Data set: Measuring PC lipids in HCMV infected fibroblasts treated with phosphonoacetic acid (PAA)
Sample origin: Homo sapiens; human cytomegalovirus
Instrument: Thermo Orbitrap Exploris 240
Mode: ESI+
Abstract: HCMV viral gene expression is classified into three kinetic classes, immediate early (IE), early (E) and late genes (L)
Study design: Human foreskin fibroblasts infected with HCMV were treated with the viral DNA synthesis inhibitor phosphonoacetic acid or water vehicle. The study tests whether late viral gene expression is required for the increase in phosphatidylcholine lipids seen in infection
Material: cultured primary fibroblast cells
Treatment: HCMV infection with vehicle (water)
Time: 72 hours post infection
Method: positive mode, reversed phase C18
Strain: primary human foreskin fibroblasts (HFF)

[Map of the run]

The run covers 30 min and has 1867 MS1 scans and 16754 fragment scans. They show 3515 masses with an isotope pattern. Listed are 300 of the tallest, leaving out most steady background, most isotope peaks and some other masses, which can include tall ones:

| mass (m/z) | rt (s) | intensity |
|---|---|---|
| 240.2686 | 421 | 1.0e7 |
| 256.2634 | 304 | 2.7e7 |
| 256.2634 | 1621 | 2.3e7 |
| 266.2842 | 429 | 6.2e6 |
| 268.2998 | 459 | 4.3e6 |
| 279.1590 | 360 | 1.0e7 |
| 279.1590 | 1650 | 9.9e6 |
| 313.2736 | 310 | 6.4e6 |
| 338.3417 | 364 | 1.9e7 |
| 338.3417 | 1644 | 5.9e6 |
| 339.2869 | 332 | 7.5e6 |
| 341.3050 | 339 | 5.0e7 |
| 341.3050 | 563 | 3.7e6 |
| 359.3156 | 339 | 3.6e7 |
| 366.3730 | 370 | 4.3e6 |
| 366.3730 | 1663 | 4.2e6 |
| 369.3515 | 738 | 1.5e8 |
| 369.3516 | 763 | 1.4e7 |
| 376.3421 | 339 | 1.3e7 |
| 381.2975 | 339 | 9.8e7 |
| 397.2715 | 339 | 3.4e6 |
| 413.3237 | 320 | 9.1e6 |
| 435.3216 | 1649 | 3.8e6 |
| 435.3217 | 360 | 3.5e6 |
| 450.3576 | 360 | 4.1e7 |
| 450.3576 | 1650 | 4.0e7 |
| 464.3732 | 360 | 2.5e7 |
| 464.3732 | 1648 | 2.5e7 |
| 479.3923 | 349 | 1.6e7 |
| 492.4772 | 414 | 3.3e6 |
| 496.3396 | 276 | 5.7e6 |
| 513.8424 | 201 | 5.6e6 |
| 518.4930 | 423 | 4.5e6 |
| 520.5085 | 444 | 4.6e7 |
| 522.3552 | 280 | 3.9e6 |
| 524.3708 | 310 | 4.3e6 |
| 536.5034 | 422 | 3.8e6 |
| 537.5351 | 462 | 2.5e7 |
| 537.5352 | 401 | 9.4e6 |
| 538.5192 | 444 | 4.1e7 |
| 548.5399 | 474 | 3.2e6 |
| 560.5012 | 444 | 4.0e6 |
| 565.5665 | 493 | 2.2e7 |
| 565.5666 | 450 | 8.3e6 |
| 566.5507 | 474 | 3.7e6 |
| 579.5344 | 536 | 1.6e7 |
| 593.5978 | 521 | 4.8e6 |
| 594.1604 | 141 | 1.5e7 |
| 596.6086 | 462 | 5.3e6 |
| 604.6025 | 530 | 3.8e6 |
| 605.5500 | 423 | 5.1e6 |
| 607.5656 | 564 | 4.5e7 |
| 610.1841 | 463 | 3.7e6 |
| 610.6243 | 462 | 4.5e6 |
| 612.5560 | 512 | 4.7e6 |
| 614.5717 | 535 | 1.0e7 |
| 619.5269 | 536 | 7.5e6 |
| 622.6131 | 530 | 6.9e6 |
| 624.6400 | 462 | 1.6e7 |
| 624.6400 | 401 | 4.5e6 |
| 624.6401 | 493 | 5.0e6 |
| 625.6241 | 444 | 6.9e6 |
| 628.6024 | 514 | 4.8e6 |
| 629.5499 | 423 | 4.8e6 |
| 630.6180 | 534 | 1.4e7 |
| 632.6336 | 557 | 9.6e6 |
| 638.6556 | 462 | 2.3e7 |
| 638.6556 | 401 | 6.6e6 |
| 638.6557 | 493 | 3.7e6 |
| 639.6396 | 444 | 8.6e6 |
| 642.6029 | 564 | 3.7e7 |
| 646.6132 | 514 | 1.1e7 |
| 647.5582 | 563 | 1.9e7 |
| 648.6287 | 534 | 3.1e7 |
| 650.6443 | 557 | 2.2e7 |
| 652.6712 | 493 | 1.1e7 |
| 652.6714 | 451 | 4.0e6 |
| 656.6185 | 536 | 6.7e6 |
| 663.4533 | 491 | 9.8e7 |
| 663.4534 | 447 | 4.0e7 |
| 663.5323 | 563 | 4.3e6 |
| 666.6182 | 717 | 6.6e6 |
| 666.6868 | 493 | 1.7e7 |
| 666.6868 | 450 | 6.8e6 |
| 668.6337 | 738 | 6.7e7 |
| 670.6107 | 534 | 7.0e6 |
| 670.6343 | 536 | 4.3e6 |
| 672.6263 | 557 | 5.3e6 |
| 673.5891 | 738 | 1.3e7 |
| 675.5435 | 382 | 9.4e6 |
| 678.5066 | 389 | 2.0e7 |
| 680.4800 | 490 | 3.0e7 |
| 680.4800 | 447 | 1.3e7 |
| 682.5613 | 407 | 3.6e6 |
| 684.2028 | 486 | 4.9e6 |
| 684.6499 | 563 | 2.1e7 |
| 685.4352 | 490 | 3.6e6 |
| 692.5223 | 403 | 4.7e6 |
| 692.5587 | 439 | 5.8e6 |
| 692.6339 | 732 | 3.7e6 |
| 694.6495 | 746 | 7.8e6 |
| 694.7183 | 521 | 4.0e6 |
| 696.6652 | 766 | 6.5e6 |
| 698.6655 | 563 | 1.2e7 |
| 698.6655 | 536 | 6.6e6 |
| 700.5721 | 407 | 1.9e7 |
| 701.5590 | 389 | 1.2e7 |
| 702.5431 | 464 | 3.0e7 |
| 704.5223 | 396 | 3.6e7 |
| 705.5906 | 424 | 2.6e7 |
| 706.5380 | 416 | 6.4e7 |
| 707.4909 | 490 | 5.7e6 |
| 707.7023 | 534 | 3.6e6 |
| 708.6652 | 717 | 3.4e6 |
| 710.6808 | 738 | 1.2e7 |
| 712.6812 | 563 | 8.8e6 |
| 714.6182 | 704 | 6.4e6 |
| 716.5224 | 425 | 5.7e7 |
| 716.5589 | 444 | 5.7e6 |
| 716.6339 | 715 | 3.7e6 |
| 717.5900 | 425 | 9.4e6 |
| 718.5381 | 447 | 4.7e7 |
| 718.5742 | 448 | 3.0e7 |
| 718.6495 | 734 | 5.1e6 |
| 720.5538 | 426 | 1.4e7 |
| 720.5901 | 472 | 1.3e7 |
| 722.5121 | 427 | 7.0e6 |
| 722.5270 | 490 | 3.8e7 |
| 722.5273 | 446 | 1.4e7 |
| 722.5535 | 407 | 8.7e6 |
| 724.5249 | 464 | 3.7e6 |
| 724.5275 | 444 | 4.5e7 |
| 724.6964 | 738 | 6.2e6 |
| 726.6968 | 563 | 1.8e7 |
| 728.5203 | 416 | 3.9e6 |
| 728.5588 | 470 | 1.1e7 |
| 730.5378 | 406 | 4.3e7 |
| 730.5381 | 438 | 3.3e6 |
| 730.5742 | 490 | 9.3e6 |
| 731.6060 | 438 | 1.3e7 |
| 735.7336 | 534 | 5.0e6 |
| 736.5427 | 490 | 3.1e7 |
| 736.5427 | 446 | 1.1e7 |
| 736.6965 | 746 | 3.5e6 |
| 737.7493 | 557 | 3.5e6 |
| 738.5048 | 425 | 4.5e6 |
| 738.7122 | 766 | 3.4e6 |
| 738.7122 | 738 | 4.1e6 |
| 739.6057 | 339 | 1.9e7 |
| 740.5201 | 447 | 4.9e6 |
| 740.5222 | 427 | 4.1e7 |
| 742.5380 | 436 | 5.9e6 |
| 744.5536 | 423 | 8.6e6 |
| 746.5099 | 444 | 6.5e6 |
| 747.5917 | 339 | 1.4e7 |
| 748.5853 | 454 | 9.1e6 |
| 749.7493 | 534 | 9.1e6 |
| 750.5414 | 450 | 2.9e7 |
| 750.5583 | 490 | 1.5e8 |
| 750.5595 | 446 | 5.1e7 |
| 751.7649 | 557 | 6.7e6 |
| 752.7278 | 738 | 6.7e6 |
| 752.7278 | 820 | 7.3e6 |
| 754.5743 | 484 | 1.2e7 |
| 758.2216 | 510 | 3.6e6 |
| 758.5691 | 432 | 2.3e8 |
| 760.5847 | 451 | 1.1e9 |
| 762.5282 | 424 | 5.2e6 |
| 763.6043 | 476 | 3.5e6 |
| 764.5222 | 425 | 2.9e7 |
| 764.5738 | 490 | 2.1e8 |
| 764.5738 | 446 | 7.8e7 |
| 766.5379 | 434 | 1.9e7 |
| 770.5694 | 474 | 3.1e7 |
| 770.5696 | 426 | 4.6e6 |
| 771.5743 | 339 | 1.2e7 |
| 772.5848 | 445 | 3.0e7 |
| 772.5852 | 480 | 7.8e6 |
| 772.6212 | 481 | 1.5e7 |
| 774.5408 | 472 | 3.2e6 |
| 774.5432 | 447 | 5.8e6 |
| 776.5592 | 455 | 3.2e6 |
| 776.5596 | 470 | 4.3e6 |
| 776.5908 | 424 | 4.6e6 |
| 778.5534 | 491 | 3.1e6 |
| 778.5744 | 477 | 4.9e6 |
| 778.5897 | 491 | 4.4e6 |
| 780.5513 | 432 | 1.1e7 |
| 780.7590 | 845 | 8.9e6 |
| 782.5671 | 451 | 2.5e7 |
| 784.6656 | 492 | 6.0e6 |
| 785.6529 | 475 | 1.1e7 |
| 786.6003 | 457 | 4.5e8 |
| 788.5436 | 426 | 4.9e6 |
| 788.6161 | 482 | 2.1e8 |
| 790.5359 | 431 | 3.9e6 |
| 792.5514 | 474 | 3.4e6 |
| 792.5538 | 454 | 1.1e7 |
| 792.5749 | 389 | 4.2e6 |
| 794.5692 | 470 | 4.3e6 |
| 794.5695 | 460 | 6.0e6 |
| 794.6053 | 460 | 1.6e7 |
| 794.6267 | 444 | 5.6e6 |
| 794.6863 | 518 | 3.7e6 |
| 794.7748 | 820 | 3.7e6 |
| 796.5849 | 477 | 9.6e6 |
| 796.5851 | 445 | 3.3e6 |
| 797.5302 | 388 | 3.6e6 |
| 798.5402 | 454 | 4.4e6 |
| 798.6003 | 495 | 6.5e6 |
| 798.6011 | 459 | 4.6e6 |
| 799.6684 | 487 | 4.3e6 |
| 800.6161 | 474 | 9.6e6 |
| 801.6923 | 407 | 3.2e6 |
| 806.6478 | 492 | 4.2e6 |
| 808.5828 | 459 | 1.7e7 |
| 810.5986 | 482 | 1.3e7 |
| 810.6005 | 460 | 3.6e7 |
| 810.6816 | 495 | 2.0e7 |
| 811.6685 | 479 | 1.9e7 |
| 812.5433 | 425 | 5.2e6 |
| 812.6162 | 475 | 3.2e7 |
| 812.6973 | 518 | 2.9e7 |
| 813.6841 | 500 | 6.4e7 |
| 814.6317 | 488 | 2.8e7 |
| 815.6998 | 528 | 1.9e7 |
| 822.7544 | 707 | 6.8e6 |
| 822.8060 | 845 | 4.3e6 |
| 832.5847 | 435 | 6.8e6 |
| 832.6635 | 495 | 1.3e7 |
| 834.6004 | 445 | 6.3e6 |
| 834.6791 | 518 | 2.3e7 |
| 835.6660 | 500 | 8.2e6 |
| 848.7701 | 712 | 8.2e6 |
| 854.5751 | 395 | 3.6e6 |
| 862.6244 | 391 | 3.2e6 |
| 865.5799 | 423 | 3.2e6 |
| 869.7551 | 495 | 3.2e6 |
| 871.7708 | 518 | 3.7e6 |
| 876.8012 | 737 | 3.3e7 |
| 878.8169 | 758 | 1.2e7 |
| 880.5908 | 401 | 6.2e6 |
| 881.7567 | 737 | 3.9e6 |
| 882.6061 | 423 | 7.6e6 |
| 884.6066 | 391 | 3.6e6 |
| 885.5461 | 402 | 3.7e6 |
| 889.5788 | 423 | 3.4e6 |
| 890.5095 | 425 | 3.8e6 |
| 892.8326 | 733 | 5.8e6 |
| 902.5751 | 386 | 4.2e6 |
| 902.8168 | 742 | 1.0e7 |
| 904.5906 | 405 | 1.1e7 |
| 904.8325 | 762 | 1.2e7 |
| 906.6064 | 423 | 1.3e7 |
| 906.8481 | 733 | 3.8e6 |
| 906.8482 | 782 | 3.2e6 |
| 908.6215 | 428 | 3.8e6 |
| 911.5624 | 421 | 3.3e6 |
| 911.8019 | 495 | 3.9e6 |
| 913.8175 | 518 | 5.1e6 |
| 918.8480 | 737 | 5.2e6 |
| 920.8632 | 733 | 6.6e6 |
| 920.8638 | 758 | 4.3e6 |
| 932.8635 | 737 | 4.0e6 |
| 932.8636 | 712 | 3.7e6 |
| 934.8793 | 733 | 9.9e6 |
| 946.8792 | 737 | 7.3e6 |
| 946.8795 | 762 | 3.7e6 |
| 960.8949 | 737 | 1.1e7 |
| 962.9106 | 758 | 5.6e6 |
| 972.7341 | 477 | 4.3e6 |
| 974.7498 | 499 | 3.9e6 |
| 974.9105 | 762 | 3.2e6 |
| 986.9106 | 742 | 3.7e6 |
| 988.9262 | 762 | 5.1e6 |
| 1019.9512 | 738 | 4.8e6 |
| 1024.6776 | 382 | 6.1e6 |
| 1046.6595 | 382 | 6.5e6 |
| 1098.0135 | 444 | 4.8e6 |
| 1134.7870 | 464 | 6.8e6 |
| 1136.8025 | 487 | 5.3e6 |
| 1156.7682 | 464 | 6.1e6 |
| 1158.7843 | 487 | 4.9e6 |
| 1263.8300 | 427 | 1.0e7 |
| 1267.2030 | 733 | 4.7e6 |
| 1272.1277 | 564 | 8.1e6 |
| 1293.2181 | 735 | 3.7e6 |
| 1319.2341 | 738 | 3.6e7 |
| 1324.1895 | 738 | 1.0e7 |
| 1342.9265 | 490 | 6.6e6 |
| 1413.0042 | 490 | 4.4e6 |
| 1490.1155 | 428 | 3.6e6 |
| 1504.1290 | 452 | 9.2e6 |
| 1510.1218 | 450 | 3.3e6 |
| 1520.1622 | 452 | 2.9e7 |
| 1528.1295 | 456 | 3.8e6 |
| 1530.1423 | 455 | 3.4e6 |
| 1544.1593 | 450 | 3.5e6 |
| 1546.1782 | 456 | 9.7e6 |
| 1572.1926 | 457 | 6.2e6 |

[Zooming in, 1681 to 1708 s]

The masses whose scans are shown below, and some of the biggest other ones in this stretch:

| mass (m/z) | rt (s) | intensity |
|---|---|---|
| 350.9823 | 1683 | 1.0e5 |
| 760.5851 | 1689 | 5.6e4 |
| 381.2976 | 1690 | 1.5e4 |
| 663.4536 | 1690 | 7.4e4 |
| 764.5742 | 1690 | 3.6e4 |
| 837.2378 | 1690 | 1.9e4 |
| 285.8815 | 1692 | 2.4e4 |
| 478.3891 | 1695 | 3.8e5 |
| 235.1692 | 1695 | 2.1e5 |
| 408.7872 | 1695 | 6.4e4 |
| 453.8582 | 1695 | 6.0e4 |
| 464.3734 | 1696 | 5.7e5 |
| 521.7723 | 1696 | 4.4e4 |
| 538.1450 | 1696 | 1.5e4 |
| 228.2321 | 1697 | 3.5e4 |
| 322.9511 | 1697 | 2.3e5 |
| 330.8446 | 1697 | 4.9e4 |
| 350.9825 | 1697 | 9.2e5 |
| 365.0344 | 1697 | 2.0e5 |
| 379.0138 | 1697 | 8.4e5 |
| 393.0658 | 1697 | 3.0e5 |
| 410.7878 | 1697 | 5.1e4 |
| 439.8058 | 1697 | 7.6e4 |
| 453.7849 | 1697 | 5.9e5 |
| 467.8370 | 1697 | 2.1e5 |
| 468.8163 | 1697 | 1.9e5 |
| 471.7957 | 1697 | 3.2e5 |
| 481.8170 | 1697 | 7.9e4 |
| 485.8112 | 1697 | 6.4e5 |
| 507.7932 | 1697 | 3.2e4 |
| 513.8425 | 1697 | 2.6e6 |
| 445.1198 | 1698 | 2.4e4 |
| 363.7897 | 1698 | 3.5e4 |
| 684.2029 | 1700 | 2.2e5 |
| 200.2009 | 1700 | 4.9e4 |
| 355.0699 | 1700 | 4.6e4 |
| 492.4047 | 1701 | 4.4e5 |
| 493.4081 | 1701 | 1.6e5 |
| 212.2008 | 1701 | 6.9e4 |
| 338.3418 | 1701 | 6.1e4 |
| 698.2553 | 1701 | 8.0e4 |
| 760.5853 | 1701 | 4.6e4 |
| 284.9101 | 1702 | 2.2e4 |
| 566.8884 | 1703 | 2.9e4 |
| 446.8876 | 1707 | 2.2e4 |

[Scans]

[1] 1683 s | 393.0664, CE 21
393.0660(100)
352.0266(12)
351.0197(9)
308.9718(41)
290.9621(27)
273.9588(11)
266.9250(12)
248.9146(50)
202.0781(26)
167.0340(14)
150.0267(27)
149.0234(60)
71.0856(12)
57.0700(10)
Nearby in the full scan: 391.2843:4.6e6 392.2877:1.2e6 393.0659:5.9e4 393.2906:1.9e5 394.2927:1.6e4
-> No confident match or formula. The spectrum may be mixed.

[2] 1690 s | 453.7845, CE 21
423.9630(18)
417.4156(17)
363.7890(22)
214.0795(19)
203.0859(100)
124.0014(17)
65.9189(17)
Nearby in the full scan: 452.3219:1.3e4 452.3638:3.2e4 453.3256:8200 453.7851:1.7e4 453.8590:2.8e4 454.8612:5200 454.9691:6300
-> Likely inorganic or metal-containing ion. This scan alone may not settle the call. Confidence 0.78. The spectrum may be mixed.

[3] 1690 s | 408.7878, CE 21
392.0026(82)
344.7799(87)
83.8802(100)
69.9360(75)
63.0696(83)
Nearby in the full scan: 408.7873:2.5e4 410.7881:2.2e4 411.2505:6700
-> Likely inorganic or metal-containing ion. Confidence 0.65.

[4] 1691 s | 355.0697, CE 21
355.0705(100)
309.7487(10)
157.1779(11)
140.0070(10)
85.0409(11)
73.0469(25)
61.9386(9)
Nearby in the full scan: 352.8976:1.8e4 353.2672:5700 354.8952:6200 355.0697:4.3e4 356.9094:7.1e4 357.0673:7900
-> Likely siloxane background ion. This scan alone may not settle the call. Confidence 0.93.

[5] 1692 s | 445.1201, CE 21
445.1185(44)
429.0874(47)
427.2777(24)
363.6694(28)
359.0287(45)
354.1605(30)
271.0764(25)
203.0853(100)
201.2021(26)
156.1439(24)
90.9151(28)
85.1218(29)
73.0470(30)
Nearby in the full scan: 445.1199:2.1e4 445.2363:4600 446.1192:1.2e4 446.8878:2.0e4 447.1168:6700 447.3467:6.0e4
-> Likely siloxane background ion. This scan alone may not settle the call. Confidence 0.93.

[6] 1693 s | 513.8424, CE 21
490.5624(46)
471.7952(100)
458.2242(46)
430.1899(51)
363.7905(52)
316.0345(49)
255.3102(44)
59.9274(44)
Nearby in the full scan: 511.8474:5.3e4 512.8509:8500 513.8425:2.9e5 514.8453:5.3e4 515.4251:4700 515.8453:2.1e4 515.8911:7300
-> Likely inorganic or metal-containing ion. This scan alone may not settle the call. Confidence 0.78.

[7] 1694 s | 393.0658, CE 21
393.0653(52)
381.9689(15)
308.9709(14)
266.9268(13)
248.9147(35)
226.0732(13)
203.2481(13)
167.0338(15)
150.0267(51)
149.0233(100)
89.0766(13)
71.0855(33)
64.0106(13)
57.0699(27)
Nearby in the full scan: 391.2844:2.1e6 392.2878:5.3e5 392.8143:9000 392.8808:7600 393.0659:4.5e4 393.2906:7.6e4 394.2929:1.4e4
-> Candidate ion formulas, none certain: C14H22BrN2O6+ 0.09. The spectrum may be mixed.

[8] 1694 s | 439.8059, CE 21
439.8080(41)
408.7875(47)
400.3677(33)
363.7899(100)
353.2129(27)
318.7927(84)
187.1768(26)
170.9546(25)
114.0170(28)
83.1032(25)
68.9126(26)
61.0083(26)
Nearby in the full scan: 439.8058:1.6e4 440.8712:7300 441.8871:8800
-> Likely inorganic or metal-containing ion. This scan alone may not settle the call. Confidence 0.78.

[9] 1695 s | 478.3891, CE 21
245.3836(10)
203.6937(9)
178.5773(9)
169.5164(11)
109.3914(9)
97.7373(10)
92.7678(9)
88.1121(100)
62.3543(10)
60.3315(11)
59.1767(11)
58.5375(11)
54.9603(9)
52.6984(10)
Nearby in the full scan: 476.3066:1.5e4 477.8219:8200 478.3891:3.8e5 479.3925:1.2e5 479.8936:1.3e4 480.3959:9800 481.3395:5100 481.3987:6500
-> Ion formula probably C29H52NO4+. This scan alone may not settle the call. Confidence 0.82.
Peaks:
- 88.1121 = C5H14N+

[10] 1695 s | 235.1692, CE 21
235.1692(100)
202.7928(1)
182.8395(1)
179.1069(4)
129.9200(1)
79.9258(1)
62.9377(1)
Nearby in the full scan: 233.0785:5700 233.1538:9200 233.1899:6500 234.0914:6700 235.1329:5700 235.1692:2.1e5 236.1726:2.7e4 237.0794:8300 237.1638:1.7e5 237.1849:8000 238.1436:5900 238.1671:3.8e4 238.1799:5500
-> Ion formula probably C15H23O2+.

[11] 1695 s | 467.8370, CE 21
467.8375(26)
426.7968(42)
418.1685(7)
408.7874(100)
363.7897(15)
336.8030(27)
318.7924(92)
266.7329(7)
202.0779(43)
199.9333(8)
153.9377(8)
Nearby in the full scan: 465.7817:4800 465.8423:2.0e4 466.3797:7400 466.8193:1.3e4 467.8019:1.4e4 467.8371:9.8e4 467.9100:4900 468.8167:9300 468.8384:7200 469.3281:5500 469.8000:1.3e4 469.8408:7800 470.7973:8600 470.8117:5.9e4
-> Likely inorganic or metal-containing ion. Confidence 0.80.

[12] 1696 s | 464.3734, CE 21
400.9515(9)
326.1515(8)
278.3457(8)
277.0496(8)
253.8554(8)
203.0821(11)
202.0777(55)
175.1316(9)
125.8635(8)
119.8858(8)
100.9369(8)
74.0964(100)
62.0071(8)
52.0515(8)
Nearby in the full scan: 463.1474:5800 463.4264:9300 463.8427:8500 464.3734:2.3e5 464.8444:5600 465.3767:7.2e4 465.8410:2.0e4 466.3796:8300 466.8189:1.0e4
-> Ion formula probably C28H50NO4+. This scan alone may not settle the call. Confidence 0.82.
Peaks:
- 74.0964 = C4H12N+

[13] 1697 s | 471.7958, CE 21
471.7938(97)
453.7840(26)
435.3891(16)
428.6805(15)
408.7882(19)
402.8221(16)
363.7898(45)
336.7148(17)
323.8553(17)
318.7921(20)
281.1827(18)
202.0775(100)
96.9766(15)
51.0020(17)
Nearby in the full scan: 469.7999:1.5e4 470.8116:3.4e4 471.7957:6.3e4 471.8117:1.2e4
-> Likely inorganic or metal-containing ion. Confidence 0.65.

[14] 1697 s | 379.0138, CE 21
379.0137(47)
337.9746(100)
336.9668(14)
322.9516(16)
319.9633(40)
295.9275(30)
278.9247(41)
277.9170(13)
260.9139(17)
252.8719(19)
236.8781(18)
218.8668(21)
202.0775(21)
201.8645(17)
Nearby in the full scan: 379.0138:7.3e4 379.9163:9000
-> Likely inorganic or metal-containing ion. Confidence 0.80.

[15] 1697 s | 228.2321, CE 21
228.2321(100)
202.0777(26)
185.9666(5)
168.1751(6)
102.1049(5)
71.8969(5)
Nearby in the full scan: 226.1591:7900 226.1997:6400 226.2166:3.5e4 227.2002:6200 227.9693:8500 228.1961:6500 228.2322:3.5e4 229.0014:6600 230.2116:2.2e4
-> Ion formula probably C14H30NO+.

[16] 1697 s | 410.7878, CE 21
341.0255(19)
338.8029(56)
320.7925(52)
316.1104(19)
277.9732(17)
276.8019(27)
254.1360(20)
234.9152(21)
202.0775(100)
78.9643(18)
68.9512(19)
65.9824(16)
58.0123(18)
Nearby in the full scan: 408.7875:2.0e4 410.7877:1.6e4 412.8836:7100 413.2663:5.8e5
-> Likely inorganic or metal-containing ion. Confidence 0.65.

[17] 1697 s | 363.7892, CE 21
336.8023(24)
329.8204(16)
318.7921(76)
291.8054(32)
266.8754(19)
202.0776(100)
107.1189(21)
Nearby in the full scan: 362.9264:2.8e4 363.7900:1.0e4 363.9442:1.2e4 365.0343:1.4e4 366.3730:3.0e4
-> Likely inorganic or metal-containing ion. Confidence 0.65. The spectrum may be mixed.

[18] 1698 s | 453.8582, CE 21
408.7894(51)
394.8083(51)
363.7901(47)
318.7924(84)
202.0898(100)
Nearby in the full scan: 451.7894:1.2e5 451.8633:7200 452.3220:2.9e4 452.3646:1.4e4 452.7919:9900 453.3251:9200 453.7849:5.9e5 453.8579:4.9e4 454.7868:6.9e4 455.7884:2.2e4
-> Likely inorganic or metal-containing ion. Confidence 0.65. The spectrum may be mixed.

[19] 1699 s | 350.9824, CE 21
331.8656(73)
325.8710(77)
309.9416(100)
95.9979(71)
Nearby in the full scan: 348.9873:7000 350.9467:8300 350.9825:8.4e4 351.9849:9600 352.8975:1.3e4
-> Likely inorganic or metal-containing ion. Confidence 0.65.

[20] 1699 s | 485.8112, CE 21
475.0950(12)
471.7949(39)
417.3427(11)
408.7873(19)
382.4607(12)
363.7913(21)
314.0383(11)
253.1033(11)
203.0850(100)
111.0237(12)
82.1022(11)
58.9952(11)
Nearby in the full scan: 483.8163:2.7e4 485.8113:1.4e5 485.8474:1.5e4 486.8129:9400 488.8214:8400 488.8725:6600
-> Likely inorganic or metal-containing ion. Confidence 0.80.

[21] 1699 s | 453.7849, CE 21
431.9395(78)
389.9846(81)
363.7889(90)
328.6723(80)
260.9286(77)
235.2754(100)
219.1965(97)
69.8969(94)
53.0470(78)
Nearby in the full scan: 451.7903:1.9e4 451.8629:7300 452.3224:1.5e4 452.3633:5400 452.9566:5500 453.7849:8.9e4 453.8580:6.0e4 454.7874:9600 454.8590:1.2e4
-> Likely inorganic or metal-containing ion. Confidence 0.65.

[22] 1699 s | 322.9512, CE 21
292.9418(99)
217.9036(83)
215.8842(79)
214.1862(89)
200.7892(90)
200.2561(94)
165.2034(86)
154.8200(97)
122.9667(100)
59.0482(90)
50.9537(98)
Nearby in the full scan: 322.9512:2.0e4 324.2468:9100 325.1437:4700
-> Likely inorganic or metal-containing ion. Confidence 0.65.

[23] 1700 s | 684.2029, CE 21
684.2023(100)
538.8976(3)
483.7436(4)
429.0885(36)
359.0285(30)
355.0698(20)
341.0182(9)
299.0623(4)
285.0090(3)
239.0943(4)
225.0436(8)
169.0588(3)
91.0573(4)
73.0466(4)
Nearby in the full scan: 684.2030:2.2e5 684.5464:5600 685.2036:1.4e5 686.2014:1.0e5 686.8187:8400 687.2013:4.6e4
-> Likely siloxane background ion. Confidence 0.95.

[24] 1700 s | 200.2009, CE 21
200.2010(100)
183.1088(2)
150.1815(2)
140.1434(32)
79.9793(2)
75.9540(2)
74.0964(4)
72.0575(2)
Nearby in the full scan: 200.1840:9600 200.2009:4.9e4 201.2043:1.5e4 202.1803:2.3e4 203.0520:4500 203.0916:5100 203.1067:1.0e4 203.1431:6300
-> Ion formula C12H26NO+; adduct and structure open. Confidence 0.96.
Peaks:
- 74.0964 = C4H12N+
- 140.1434 = C9H18N+ loss of C3H8O
- 200.2010 = C12H26NO+ precursor

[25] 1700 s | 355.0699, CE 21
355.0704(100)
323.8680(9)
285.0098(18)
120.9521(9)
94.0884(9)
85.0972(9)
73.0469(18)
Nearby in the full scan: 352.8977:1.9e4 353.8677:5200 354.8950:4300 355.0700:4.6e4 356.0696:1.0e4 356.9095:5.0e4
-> Likely siloxane background ion. This scan alone may not settle the call. Confidence 0.93.

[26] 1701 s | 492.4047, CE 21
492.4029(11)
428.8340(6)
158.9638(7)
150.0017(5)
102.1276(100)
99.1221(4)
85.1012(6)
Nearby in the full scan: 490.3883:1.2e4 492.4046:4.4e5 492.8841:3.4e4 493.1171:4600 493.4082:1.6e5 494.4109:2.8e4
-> [M+H]+ of C30H53NO4; a weak lead is CCCCCCNC(=O)CCC(C)C1CCC2C3C(O)CC4CC(O)CCC4(C)C3CC(O)C12C or something close to it. Confidence 0.61.
Possible structures for C30H53NO4 [M+H]+ (probability):
- 24% CCCCCCNC(=O)CCC(C)C1CCC2C3C(O)CC4CC(O)CCC4(C)C3CC(O)C12C
- 4% CCCCCCNC(=O)CCC(C)C1CCC2C3C(O)C(O)C4CC(O)CCC4(C)C3CCC12C (in silico)
- 72% not listed
Peaks:
- 85.1012 = C6H13+
- 102.1276 = C6H16N+
- 492.4029 = C30H54NO4+ precursor

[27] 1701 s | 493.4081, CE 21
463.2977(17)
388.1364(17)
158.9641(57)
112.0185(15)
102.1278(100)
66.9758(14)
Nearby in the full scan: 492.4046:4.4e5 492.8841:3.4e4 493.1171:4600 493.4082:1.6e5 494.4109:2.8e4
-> [M+H]+ of C30H53NO4; a weak lead is CCCCCCNC(=O)CCC(C)C1CCC2C3C(O)CC4CC(O)CCC4(C)C3CC(O)C12C or something close to it. The selected precursor is its M+1 isotope peak. Confidence 0.67.

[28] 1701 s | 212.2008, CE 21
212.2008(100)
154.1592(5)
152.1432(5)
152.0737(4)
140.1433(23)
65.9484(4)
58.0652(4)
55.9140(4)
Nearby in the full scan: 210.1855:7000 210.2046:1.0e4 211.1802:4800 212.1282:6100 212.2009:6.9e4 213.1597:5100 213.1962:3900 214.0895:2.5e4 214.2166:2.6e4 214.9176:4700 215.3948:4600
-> Ion formula C13H26NO+; adduct and structure open. Confidence 0.98.
Peaks:
- 58.0652 = C3H8N+
- 140.1433 = C9H18N+ loss of C4H8O
- 152.1432 = C10H18N+ loss of C3H8O
- 154.1592 = C10H20N+ loss of C3H6O
- 212.2008 = C13H26NO+ precursor

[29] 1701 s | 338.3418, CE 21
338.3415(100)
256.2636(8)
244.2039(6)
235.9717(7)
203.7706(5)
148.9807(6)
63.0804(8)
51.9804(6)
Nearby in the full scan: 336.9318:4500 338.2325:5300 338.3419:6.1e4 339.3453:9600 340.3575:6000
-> Ion formula probably C22H44NO+. This scan alone may not settle the call.

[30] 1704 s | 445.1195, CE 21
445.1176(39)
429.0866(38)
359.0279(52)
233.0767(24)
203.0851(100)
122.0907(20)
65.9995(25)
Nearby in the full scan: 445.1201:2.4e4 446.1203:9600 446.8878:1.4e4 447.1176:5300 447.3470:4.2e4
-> Likely siloxane background ion. This scan alone may not settle the call. Confidence 0.93.

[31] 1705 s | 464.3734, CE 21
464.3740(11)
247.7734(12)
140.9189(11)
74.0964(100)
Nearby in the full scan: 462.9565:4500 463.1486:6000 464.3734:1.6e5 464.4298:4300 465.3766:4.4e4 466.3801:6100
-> Ion formula probably C28H50NO4+. Confidence 0.83.
Peaks:
- 74.0964 = C4H12N+
- 464.3740 = C28H50NO4+ precursor

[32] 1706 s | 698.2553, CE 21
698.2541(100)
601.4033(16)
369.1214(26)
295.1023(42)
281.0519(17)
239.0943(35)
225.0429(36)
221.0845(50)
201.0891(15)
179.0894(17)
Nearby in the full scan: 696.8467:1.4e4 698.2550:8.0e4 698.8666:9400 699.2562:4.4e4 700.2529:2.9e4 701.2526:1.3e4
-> Likely siloxane background ion. This scan alone may not settle the call. Confidence 0.93.

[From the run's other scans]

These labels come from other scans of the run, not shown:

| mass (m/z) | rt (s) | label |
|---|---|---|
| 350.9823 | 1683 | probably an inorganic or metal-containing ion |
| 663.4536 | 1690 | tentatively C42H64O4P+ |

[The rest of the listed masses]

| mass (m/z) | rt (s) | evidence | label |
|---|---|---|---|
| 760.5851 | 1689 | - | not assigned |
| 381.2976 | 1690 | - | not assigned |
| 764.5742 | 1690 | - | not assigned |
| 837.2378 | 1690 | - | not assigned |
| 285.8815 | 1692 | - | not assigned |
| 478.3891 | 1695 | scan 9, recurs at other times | tentatively C29H52NO4+ (perhaps background, or a peak's tail) |
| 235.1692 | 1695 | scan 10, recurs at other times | tentatively C15H23O2+ (perhaps background, or a peak's tail) |
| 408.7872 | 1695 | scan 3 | probably an inorganic or metal-containing ion |
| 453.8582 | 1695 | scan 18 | probably an inorganic or metal-containing ion |
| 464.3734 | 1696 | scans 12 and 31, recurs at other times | tentatively C28H50NO4+ (perhaps background, or a peak's tail) |
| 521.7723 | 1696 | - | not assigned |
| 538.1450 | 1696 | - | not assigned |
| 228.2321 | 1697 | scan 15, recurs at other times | tentatively C14H30NO+ (perhaps background, or a peak's tail) |
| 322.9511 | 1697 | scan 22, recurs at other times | probably an inorganic or metal-containing ion (perhaps background, or a peak's tail) |
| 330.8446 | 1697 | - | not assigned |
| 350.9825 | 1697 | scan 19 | probably an inorganic or metal-containing ion |
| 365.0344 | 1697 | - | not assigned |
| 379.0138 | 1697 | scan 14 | probably an inorganic or metal-containing ion |
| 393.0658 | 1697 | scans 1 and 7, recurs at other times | not assigned (perhaps background, or a peak's tail) |
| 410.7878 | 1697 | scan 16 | probably an inorganic or metal-containing ion |
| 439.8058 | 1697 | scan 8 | probably an inorganic or metal-containing ion |
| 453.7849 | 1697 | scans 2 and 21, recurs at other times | probably an inorganic or metal-containing ion (perhaps background, or a peak's tail) |
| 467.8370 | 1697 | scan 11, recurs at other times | probably an inorganic or metal-containing ion (perhaps background, or a peak's tail) |
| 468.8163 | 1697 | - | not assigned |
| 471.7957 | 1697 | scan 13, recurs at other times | probably an inorganic or metal-containing ion (perhaps background, or a peak's tail) |
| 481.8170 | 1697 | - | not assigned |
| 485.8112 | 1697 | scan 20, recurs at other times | probably an inorganic or metal-containing ion (perhaps background, or a peak's tail) |
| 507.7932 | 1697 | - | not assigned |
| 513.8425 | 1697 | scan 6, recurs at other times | probably an inorganic or metal-containing ion (perhaps background, or a peak's tail) |
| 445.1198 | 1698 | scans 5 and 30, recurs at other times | probably a siloxane background ion (perhaps background, or a peak's tail) |
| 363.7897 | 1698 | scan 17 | probably an inorganic or metal-containing ion |
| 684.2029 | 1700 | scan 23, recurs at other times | probably a siloxane background ion (perhaps background, or a peak's tail) |
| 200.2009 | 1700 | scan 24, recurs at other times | C12H26NO+ (perhaps background, or a peak's tail) |
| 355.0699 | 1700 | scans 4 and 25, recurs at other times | probably a siloxane background ion (perhaps background, or a peak's tail) |
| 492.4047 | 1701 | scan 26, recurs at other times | tentatively CCCCCCNC(=O)CCC(C)C1CCC2C3C(O)CC4CC(O)CCC4(C)C3CC(O)C12C or an isomer, C30H53NO4 [M+H]+ (perhaps background, or a peak's tail) |
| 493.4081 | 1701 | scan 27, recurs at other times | perhaps an isotope peak of C30H54NO4+ (perhaps background, or a peak's tail) |
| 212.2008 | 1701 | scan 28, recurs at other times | C13H26NO+ (perhaps background, or a peak's tail) |
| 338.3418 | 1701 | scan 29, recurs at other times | tentatively C22H44NO+ (perhaps background, or a peak's tail) |
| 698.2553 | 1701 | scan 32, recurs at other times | probably a siloxane background ion (perhaps background, or a peak's tail) |
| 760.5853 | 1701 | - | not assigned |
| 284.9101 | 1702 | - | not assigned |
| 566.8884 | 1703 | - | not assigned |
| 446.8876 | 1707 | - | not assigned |